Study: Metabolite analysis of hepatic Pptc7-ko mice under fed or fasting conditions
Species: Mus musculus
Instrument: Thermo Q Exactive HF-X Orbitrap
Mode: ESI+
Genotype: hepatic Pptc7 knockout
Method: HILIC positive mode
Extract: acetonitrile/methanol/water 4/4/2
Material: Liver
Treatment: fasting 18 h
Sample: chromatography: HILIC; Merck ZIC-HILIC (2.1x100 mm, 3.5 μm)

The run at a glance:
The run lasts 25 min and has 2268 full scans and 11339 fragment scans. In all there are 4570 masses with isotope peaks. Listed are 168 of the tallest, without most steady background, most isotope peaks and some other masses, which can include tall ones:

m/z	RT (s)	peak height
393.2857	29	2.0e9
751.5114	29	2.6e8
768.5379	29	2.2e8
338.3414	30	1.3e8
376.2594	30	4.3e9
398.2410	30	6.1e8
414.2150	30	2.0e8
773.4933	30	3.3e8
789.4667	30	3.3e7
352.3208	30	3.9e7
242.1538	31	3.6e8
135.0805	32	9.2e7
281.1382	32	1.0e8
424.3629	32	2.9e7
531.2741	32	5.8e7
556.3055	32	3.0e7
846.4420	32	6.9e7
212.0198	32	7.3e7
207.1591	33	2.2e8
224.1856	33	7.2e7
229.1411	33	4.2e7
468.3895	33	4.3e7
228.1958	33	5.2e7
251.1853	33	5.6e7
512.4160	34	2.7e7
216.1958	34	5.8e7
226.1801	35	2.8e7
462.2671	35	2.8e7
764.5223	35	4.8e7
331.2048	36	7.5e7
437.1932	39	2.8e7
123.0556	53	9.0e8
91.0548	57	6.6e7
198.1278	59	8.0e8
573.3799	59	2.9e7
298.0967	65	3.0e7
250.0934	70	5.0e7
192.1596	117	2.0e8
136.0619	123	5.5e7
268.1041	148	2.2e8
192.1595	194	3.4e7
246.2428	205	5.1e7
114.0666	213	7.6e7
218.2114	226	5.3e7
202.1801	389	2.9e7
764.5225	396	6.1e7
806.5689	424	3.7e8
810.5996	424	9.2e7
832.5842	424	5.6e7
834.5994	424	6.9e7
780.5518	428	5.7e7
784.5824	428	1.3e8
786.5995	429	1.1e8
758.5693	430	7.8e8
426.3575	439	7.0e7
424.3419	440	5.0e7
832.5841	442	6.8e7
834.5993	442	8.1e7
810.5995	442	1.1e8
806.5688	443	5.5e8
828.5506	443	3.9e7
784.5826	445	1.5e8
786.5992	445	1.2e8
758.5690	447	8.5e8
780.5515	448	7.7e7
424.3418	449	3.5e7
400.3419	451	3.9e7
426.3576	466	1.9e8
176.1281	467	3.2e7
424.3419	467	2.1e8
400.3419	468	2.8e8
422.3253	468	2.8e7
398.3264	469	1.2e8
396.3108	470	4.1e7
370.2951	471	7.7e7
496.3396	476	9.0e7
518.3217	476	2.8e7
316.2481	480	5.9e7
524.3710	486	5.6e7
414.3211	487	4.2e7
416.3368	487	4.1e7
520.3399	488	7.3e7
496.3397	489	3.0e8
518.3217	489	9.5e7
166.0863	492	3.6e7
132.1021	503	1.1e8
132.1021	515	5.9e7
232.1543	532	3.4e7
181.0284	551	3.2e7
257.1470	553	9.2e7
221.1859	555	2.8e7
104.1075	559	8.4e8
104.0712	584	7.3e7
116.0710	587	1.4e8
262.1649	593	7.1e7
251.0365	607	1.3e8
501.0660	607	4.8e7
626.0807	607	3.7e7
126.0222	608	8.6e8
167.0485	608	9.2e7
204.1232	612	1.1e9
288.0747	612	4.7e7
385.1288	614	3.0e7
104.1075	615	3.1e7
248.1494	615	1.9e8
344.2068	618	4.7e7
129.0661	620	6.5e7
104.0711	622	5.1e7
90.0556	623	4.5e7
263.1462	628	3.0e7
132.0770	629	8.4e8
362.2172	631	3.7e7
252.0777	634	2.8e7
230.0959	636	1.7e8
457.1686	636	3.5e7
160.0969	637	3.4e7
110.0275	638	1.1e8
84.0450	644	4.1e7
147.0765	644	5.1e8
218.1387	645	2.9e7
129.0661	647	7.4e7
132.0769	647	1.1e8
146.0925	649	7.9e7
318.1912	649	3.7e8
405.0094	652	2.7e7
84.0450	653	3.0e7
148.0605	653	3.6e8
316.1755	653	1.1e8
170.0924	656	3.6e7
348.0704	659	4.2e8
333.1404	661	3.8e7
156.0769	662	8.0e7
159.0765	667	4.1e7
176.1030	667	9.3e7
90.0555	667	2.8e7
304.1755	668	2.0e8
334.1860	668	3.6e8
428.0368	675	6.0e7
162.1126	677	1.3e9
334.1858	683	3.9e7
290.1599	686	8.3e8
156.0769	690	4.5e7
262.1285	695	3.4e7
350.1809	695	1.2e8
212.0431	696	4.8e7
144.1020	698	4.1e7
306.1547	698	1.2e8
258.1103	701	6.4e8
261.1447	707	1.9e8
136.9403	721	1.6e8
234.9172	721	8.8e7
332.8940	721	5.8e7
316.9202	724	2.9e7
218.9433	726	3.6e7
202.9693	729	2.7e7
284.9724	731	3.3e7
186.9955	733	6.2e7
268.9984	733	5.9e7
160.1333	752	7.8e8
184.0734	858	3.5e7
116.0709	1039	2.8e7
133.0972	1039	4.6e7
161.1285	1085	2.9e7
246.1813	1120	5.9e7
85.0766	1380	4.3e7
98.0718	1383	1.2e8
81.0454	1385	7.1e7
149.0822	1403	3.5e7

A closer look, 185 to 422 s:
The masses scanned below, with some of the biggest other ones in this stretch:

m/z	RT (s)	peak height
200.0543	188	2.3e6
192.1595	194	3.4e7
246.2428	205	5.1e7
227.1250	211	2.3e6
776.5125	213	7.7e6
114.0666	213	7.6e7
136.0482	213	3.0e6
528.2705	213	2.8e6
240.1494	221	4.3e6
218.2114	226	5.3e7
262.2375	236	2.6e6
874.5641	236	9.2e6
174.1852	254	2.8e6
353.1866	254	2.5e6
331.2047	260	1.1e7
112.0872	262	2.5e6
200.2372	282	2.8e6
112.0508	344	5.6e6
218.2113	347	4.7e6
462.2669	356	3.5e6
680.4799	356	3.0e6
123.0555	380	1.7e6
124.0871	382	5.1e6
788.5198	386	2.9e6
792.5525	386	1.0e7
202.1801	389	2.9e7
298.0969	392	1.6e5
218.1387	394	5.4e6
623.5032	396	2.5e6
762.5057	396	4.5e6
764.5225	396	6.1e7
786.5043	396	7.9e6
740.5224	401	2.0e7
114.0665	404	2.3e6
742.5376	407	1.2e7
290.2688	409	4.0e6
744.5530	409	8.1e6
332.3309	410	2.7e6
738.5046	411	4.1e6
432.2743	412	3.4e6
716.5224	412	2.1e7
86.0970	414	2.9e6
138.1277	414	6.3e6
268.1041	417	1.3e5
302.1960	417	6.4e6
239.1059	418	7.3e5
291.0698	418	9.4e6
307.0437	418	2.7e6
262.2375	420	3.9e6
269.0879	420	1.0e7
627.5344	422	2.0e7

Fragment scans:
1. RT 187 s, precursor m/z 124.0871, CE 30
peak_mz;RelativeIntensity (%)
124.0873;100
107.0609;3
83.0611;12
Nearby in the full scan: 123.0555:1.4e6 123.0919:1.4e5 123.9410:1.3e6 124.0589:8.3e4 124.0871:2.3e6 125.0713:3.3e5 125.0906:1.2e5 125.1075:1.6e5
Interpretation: Composition C6H10N3+; not identified further. This scan alone may not settle the call.
Fragment ions: 83.0611 C4H7N2+; 107.0609 C6H7N2+; 124.0873 C6H10N3+ (precursor)

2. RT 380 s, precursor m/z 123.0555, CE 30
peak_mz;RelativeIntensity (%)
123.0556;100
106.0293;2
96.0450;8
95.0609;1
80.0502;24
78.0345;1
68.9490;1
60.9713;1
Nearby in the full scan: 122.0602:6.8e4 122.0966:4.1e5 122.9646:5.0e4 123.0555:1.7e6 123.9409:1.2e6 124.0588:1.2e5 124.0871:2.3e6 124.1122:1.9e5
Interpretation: [M+H]+ of C6H6N2O; probably Nicotinamide, NC(=O)c1cccnc1 or a near isomer.
Candidates for C6H6N2O [M+H]+, with the chance of each: Nicotinamide, NC(=O)c1cccnc1 (45%); none of these (55%)
Fragment ions: 78.0345 C5H4N+; 80.0502 C5H6N+; 96.0450 C5H6NO+; 106.0293 C6H4NO+; 123.0556 C6H7N2O+ (precursor)

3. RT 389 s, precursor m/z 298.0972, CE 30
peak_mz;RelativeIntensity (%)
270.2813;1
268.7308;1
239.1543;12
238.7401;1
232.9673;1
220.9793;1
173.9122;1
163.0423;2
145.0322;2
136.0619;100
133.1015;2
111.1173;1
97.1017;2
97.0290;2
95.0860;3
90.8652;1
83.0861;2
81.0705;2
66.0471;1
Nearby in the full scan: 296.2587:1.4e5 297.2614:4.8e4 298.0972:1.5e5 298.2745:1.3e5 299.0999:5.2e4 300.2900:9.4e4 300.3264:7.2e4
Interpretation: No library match. Formula: undetermined. Small ions: 136.0619 C5H6N5+.

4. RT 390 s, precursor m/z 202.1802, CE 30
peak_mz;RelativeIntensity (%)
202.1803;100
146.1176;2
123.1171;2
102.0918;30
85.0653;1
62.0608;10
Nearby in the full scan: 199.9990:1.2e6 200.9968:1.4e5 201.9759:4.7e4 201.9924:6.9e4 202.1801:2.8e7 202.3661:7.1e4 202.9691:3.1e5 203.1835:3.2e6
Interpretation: Likely 4-Hydroxy-1-(2-hydroxyethyl)-2,2,6,6-tetramethylpiperidine, CC1(C)CC(O)CC(C)(C)N1CCO (C11H23NO2, [M+H]+).
Candidates for C11H23NO2 [M+H]+, with the chance of each: 4-Hydroxy-1-(2-hydroxyethyl)-2,2,6,6-tetramethylpiperidine, CC1(C)CC(O)CC(C)(C)N1CCO (78%); 1-(2-hydroxyethyl)-2,2,5,6-tetramethylpiperidin-4-ol, CC1C(O)CC(C)(C)N(CCO)C1C (4%); 1-(2-hydroxyethyl)-2,2,5,5-tetramethylpiperidin-4-ol, CC1(C)CN(CCO)C(C)(C)CC1O (4%); none of these (14%)
Fragment ions: 62.0608 C2H8NO+; 102.0918 C5H12NO+; 123.1171 C9H15+; 146.1176 C7H16NO2+; 202.1803 C11H24NO2+ (precursor)

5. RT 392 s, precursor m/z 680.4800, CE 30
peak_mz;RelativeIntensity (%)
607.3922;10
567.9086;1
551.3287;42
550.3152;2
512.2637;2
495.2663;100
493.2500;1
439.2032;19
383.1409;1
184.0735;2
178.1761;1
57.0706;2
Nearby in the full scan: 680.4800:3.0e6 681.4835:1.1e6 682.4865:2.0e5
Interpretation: Tentatively Tris(2,4-di-tert-butylphenyl)phosphate, CC(C)(C)c1ccc(OP(=O)(Oc2ccc(C(C)(C)C)cc2C(C)(C)C)Oc2ccc(C(C)(C)C)cc2C(C)(C)C)c(C(C)(C)C)c1 or a related isomer (C42H63O4P, [M+NH4]+). Class: Organic phosphoric acids and derivatives.
Candidates for C42H63O4P [M+NH4]+, with the chance of each: Tris(2,4-di-tert-butylphenyl)phosphate, CC(C)(C)c1ccc(OP(=O)(Oc2ccc(C(C)(C)C)cc2C(C)(C)C)Oc2ccc(C(C)(C)C)cc2C(C)(C)C)c(C(C)(C)C)c1 (31%); none of these (69%)
Fragment ions: 439.2032 C26H32O4P+; 495.2663 C30H40O4P+; 551.3287 C34H48O4P+; 607.3922 C38H56O4P+

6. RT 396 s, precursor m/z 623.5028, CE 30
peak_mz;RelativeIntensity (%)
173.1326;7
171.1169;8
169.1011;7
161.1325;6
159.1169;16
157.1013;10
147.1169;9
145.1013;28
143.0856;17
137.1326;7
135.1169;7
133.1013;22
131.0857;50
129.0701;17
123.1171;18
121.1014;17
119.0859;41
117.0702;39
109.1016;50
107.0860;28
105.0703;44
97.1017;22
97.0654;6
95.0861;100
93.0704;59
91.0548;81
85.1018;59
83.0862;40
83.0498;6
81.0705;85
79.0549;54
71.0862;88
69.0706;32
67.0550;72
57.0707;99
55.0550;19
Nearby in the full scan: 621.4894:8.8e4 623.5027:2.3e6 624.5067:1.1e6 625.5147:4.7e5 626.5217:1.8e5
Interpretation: Ion formula probably C41H67O4+.
Fragment ions: 55.0550 C4H7+; 57.0707 C4H9+; 67.0550 C5H7+; 69.0706 C5H9+; 71.0862 C5H11+; 79.0549 C6H7+; 81.0705 C6H9+; 83.0498 C5H7O+; 83.0862 C6H11+; 85.1018 C6H13+; 91.0548 C7H7+; 93.0704 C7H9+; 95.0861 C7H11+; 97.0654 C6H9O+; 97.1017 C7H13+; 105.0703 C8H9+; 107.0860 C8H11+; 109.1016 C8H13+; 117.0702 C9H9+; 119.0859 C9H11+; 121.1014 C9H13+; 123.1171 C9H15+; 129.0701 C10H9+; 131.0857 C10H11+; 133.1013 C10H13+; 135.1169 C10H15+; 137.1326 C10H17+; 143.0856 C11H11+; 145.1013 C11H13+; 147.1169 C11H15+; 157.1013 C12H13+; 159.1169 C12H15+; 161.1325 C12H17+; 169.1011 C13H13+; 171.1169 C13H15+; 173.1326 C13H17+

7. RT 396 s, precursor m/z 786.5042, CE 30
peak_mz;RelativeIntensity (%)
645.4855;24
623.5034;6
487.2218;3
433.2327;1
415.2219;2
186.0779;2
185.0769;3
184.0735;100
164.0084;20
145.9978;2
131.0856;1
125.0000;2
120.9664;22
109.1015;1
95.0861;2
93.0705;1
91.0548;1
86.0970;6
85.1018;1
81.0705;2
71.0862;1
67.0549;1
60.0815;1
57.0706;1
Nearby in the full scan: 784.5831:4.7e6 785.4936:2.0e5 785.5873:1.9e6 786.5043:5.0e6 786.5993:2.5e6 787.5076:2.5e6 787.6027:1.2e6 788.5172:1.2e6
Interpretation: Ion formula probably C43H74NNaO8P+.
Fragment ions: 86.0970 C5H12N+; 164.0084 C2H8NNaO4P+

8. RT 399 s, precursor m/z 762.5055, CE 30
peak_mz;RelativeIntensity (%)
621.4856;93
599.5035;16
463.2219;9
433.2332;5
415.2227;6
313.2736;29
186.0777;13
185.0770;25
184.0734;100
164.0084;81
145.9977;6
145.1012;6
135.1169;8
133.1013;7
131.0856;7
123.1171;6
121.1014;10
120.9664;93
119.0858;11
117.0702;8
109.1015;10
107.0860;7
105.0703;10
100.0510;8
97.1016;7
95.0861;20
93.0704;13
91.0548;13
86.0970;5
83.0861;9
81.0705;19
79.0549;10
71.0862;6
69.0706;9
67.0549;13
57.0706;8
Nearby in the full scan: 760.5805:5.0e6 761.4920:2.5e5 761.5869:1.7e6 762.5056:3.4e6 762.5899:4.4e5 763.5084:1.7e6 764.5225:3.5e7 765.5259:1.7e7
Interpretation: Composition C43H73NO8P+; not identified further. This scan alone may not settle the call.

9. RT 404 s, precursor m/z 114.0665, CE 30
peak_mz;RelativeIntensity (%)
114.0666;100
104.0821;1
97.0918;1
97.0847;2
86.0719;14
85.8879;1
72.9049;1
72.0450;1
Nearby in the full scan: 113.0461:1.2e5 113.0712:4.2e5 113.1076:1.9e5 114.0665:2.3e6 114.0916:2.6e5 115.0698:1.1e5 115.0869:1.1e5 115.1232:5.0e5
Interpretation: [M+H]+ of C4H7N3O; best candidate, uncertain: Creatinine, CN1CC(=O)NC1=N. This scan alone may not settle the call.
Candidates, with the chance of each: Creatinine, CN1CC(=O)NC1=N as [M+H]+ (50%); Creatine, CN(CC(=O)O)C(=N)N as [M+H-H2O]+ (6%); none of these (44%)
Fragment ions: 72.0450 C3H6NO+; 86.0719 C3H8N3+; 114.0666 C4H8N3O+ (precursor)

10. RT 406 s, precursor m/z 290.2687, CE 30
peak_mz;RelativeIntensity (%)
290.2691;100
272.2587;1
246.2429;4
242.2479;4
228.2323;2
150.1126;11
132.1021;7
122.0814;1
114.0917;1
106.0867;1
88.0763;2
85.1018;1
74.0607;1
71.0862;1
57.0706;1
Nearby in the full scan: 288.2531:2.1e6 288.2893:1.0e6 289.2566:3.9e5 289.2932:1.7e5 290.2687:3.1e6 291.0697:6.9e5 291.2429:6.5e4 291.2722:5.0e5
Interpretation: Tentatively decyl-tris(2-hydroxyethyl)azanium, CCCCCCCCCC[N+](CCO)(CCO)CCO or a related isomer (C16H36NO3, [M]+). Class: Organonitrogen compounds.
Fragment ions: 57.0706 C4H9+; 71.0862 C5H11+; 74.0607 C3H8NO+; 85.1018 C6H13+; 88.0763 C4H10NO+; 106.0867 C4H12NO2+; 114.0917 C6H12NO+; 122.0814 C4H12NO3+; 132.1021 C6H14NO2+; 150.1126 C6H16NO3+; 228.2323 C14H30NO+; 242.2479 C15H32NO+; 246.2429 C14H32NO2+; 272.2587 C16H34NO2+; 290.2691 C16H36NO3+ (precursor)

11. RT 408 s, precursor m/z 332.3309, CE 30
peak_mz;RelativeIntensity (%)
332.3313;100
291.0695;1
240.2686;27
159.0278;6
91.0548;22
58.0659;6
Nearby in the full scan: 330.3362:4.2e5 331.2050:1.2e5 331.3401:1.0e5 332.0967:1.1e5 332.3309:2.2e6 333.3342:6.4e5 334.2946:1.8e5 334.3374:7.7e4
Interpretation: Tentatively Benzyl-dimethyl-tetradecylammonium, CCCCCCCCCCCCCC[N+](C)(C)Cc1ccccc1 or a related isomer (C23H42N, [M]+). Class: Benzene and substituted derivatives.
Fragment ions: 58.0659 C3H8N+; 91.0548 C7H7+; 240.2686 C16H34N+; 332.3313 C23H42N+ (precursor)

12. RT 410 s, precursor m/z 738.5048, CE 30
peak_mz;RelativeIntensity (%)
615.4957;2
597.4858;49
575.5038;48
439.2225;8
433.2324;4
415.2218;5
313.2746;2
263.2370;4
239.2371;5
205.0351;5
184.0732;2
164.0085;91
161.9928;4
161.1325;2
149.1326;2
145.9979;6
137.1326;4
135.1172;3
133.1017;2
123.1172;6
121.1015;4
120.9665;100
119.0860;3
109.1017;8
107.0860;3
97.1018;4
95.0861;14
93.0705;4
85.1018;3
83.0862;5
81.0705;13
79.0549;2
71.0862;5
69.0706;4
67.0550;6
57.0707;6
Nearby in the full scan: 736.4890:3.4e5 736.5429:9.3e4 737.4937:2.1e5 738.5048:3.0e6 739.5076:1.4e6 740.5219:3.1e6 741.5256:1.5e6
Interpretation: Composition C39H74NNaO8P+; not identified further. Class: Glycerophospholipids.
Fragment ions: 57.0707 C4H9+; 67.0550 C5H7+; 71.0862 C5H11+; 81.0705 C6H9+; 83.0862 C6H11+; 93.0705 C7H9+; 95.0861 C7H11+; 97.1018 C7H13+; 109.1017 C8H13+; 121.1015 C9H13+; 123.1172 C9H15+; 145.9979 C2H6NNaO3P+; 161.9928 C2H6NNaO4P+; 164.0085 C2H8NNaO4P+; 239.2371 C16H31O+; 439.2225 C21H37NaO6P+; 597.4858 C37H66NaO4+

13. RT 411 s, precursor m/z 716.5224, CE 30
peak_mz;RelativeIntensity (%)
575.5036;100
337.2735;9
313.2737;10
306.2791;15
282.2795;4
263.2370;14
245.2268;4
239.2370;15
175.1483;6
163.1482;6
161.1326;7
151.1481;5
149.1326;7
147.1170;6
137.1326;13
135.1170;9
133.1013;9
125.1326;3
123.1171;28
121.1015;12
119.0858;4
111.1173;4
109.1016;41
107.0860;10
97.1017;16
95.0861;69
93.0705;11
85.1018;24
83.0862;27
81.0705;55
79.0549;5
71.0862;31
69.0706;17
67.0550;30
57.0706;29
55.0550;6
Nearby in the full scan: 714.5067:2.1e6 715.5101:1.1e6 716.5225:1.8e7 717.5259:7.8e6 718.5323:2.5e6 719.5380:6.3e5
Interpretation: phosphatidylethanolamine; PE 34:2; C39H74NO8P; [M+H]+. Only the total of carbons and double bonds is known.
Fragment ions: 55.0550 C4H7+; 57.0706 C4H9+; 67.0550 C5H7+; 69.0706 C5H9+; 71.0862 C5H11+; 79.0549 C6H7+; 81.0705 C6H9+; 83.0862 C6H11+; 85.1018 C6H13+; 93.0705 C7H9+; 95.0861 C7H11+; 97.1017 C7H13+; 107.0860 C8H11+; 109.1016 C8H13+; 111.1173 C8H15+; 119.0858 C9H11+; 121.1015 C9H13+; 123.1171 C9H15+; 133.1013 C10H13+; 135.1170 C10H15+; 137.1326 C10H17+; 147.1170 C11H15+; 149.1326 C11H17+; 151.1481 C11H19+; 161.1326 C12H17+; 163.1482 C12H19+; 175.1483 C13H19+; 239.2370 C16H31O+; 245.2268 C18H29+; 263.2370 C18H31O+; 306.2791 C20H36NO+; 313.2737 C19H37O3+; 575.5036 C37H67O4+

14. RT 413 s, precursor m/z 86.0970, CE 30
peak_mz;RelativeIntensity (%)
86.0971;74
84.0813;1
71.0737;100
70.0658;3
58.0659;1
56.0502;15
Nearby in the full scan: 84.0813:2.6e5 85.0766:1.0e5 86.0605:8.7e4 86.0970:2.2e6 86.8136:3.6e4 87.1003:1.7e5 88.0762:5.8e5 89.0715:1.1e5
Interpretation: Ion formula probably C5H12N+.
Candidates, with the chance of each: n,n,n-trimethylethenaminium, C=C[N+](C)(C)C as [M]+ (17%); diethyl(methanidylidene)azanium, [CH-]=[N+](CC)CC as [M+H]+ (7%); N-ethenyl-N-methylethanamine, C=CN(C)CC as [M+H]+ (3%); none of these (73%)
Fragment ions: 56.0502 C3H6N+; 86.0971 C5H12N+ (precursor)

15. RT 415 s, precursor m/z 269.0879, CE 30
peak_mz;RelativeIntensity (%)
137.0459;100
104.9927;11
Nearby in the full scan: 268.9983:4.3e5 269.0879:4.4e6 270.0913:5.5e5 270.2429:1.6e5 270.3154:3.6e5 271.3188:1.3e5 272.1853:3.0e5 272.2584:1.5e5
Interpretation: Likely Inosine, O=c1nc[nH]c2c1ncn2C1OC(CO)C(O)C1O (C10H12N4O5, [M+H]+).
Candidates for C10H12N4O5 [M+H]+, with the chance of each: Inosine, O=c1nc[nH]c2c1ncn2C1OC(CO)C(O)C1O (74%); Allopurinol riboside, OCC1OC(n2ncc3c(O)ncnc32)C(O)C1O (8%); none of these (18%)
Fragment ions: 137.0459 C5H5N4O+

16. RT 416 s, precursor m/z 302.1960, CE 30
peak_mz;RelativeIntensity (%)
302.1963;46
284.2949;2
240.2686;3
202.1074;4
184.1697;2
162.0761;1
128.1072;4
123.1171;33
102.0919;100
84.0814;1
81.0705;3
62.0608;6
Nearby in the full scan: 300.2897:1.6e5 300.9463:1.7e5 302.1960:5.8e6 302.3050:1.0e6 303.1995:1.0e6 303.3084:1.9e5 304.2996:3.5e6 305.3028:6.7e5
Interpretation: [M+H]+ of C15H27NO5; best candidate, uncertain: CC1(C)CC(OC(=O)CCC(=O)O)CC(C)(C)N1CCO.
Candidates for C15H27NO5 [M+H]+, with the chance of each: CC1(C)CC(OC(=O)CCC(=O)O)CC(C)(C)N1CCO (65%); CC1(C)CC(O)CC(C)(C)N1CCOC(=O)CCC(=O)O (5%); CCON1C(C)(C)CC(OC(=O)CCC(=O)O)CC1(C)C (4%); CC(O)N1C(C)(C)CC(OC(=O)CCC(=O)O)CC1(C)C (3%); none of these (23%)
Fragment ions: 62.0608 C2H8NO+; 102.0919 C5H12NO+; 123.1171 C9H15+; 128.1072 C7H14NO+; 302.1963 C15H28NO5+ (precursor)

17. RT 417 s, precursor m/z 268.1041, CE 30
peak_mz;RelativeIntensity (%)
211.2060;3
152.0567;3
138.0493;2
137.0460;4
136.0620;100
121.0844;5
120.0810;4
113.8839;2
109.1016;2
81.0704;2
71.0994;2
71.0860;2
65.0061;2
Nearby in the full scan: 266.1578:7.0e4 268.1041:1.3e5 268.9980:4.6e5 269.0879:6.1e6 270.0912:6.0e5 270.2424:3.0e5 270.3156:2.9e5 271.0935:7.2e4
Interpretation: Likely Adenosine, Nc1ncnc2c1ncn2C1OC(CO)C(O)C1O (C10H13N5O4, [M+H]+).
Candidates for C10H13N5O4 [M+H]+, with the chance of each: Adenosine, Nc1ncnc2c1ncn2C1OC(CO)C(O)C1O (82%); none of these (18%)
Fragment ions: 120.0810 C8H10N+; 136.0620 C5H6N5+ protonated adenine

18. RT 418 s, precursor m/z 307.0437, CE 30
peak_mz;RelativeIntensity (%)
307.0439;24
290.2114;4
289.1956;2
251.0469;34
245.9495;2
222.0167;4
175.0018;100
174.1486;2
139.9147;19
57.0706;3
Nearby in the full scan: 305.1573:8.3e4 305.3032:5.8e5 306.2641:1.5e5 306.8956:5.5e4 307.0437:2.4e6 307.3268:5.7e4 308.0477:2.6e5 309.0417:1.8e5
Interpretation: Comes out with scan 15, and the two masses fit one molecule, C10H12N4O5, as [M+H]+ there and [M+K]+ here. [M+K]+ of C10H12N4O5; best candidate, uncertain: Inosine, O=c1nc[nH]c2c1ncn2C1OC(CO)C(O)C1O. This ion alone may not settle the call.
Fragment ions: 175.0018 C5H4KN4O+; 222.0167 C8H9KNO4+; 307.0439 C10H12KN4O5+ (precursor)

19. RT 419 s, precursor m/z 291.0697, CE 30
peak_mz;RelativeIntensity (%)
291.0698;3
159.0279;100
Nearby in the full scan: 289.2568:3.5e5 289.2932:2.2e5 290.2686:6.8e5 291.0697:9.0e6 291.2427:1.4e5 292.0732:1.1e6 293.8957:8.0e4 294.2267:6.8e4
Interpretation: Comes out with scan 15, and together they fit one molecule, C10H12N4O5, as [M+H]+ there and [M+Na]+ here. [M+Na]+ of C10H12N4O5; best candidate, uncertain: Inosine, O=c1nc[nH]c2c1ncn2C1OC(CO)C(O)C1O. This ion alone may not settle the call.
Fragment ions: 159.0279 C5H4N4NaO+; 291.0698 C10H12N4NaO5+ (precursor)

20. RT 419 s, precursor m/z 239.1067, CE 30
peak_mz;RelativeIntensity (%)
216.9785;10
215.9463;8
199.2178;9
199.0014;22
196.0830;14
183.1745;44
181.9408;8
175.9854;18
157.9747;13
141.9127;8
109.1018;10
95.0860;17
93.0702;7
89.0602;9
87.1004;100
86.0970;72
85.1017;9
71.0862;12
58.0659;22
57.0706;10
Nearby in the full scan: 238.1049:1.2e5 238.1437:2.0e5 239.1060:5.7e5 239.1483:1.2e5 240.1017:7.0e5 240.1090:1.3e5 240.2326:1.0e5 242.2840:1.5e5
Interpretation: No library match. Formula: undetermined. Small ions: 109.1018 C8H13+, 95.0860 C7H11+, 93.0702 C7H9+, 89.0602 C4H9O2+, 86.0970 C5H12N+, 85.1017 C6H13+, 71.0862 C5H11+.

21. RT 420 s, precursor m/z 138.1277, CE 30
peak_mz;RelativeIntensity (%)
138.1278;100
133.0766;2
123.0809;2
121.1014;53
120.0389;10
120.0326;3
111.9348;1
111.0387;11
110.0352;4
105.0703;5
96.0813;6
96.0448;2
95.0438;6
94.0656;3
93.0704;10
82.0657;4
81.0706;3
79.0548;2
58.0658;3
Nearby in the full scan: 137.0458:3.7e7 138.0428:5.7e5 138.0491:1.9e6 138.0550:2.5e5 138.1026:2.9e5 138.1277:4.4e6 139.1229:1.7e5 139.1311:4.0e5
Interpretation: Ion formula probably C9H16N+.
Fragment ions: 58.0658 C3H8N+; 81.0706 C6H9+; 82.0657 C5H8N+; 93.0704 C7H9+; 94.0656 C6H8N+; 96.0813 C6H10N+; 121.1014 C9H13+; 138.1278 C9H16N+ (precursor)

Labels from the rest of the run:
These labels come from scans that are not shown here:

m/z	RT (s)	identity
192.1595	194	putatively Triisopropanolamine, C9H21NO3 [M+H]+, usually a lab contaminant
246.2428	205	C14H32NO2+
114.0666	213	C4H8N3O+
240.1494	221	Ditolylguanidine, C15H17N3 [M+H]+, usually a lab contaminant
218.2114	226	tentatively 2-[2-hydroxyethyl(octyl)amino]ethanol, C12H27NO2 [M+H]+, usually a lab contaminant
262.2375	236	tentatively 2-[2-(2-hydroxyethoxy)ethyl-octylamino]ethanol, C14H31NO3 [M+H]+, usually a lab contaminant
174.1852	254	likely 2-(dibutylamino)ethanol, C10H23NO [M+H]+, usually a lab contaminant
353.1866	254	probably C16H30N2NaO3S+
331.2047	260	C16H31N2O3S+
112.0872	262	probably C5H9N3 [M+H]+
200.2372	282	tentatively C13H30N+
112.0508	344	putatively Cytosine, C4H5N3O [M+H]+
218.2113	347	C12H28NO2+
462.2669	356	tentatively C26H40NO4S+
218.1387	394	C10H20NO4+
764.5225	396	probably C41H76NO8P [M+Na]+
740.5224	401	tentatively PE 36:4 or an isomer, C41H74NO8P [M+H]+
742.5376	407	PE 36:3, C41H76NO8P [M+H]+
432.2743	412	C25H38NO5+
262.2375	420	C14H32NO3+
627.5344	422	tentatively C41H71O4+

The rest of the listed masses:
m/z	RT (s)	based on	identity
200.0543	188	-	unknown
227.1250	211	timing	probably [2M+H]+ of the molecule that gives 114.0666 (C4H7N3O)
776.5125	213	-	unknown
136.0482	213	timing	probably [M+Na]+ of the molecule that gives 114.0666 (C4H7N3O)
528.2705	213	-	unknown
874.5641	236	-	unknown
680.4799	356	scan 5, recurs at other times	tentatively Tris(2,4-di-tert-butylphenyl)phosphate or an isomer, C42H63O4P [M+NH4]+, usually a lab contaminant (perhaps background, or a peak's tail)
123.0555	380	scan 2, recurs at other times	likely Nicotinamide or an isomer, C6H6N2O [M+H]+ (perhaps background, or a peak's tail)
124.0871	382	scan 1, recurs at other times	probably C6H10N3+ (perhaps background, or a peak's tail)
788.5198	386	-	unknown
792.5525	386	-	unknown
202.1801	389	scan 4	likely 4-Hydroxy-1-(2-hydroxyethyl)-2,2,6,6-tetramethylpiperidine, C11H23NO2 [M+H]+, usually a lab contaminant
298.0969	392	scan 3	unknown
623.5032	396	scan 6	tentatively C41H67O4+
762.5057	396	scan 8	probably C43H73NO8P+
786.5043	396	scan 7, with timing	tentatively C43H74NNaO8P+, though it may just be [M+2Na-H]+ of the molecule that gives 764.5225 (C41H76NO8P)
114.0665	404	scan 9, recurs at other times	tentatively Creatinine, C4H7N3O [M+H]+ (perhaps background, or a peak's tail)
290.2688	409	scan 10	tentatively decyl-tris(2-hydroxyethyl)azanium or an isomer, C16H36NO3 [M]+, usually a lab contaminant
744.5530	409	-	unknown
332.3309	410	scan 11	tentatively Benzyl-dimethyl-tetradecylammonium or an isomer, C23H42N [M]+, usually a lab contaminant
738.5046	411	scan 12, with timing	probably [M+Na]+ of the molecule that gives 716.5224 (PE 34:2)
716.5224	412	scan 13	PE 34:2, C39H74NO8P [M+H]+
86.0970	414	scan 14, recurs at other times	tentatively C5H12N+ (perhaps background, or a peak's tail)
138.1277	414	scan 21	tentatively C9H16N+
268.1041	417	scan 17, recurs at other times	likely Adenosine, C10H13N5O4 [M+H]+ (perhaps background, or a peak's tail)
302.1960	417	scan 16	tentatively CC1(C)CC(OC(=O)CCC(=O)O)CC(C)(C)N1CCO, C15H27NO5 [M+H]+, usually a lab contaminant
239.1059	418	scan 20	unknown
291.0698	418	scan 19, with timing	probably [M+Na]+ of the molecule that gives 269.0879 (likely Inosine)
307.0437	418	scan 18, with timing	probably [M+K]+ of the molecule that gives 269.0879 (likely Inosine)
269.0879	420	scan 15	likely Inosine, C10H12N4O5 [M+H]+

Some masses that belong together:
- At 213 s, 3 masses probably come from one molecule, C4H7N3O: 114.0666 [M+H]+, 136.0482 [M+Na]+ and 227.1250 [2M+H]+.
- At 412 s, 2 masses probably come from one molecule, PE 34:2 (C39H74NO8P): 716.5224 [M+H]+ and 738.5046 [M+Na]+.
- At 420 s, 3 masses probably come from one molecule, likely Inosine (C10H12N4O5): 269.0879 [M+H]+, 291.0698 [M+Na]+ and 307.0437 [M+K]+.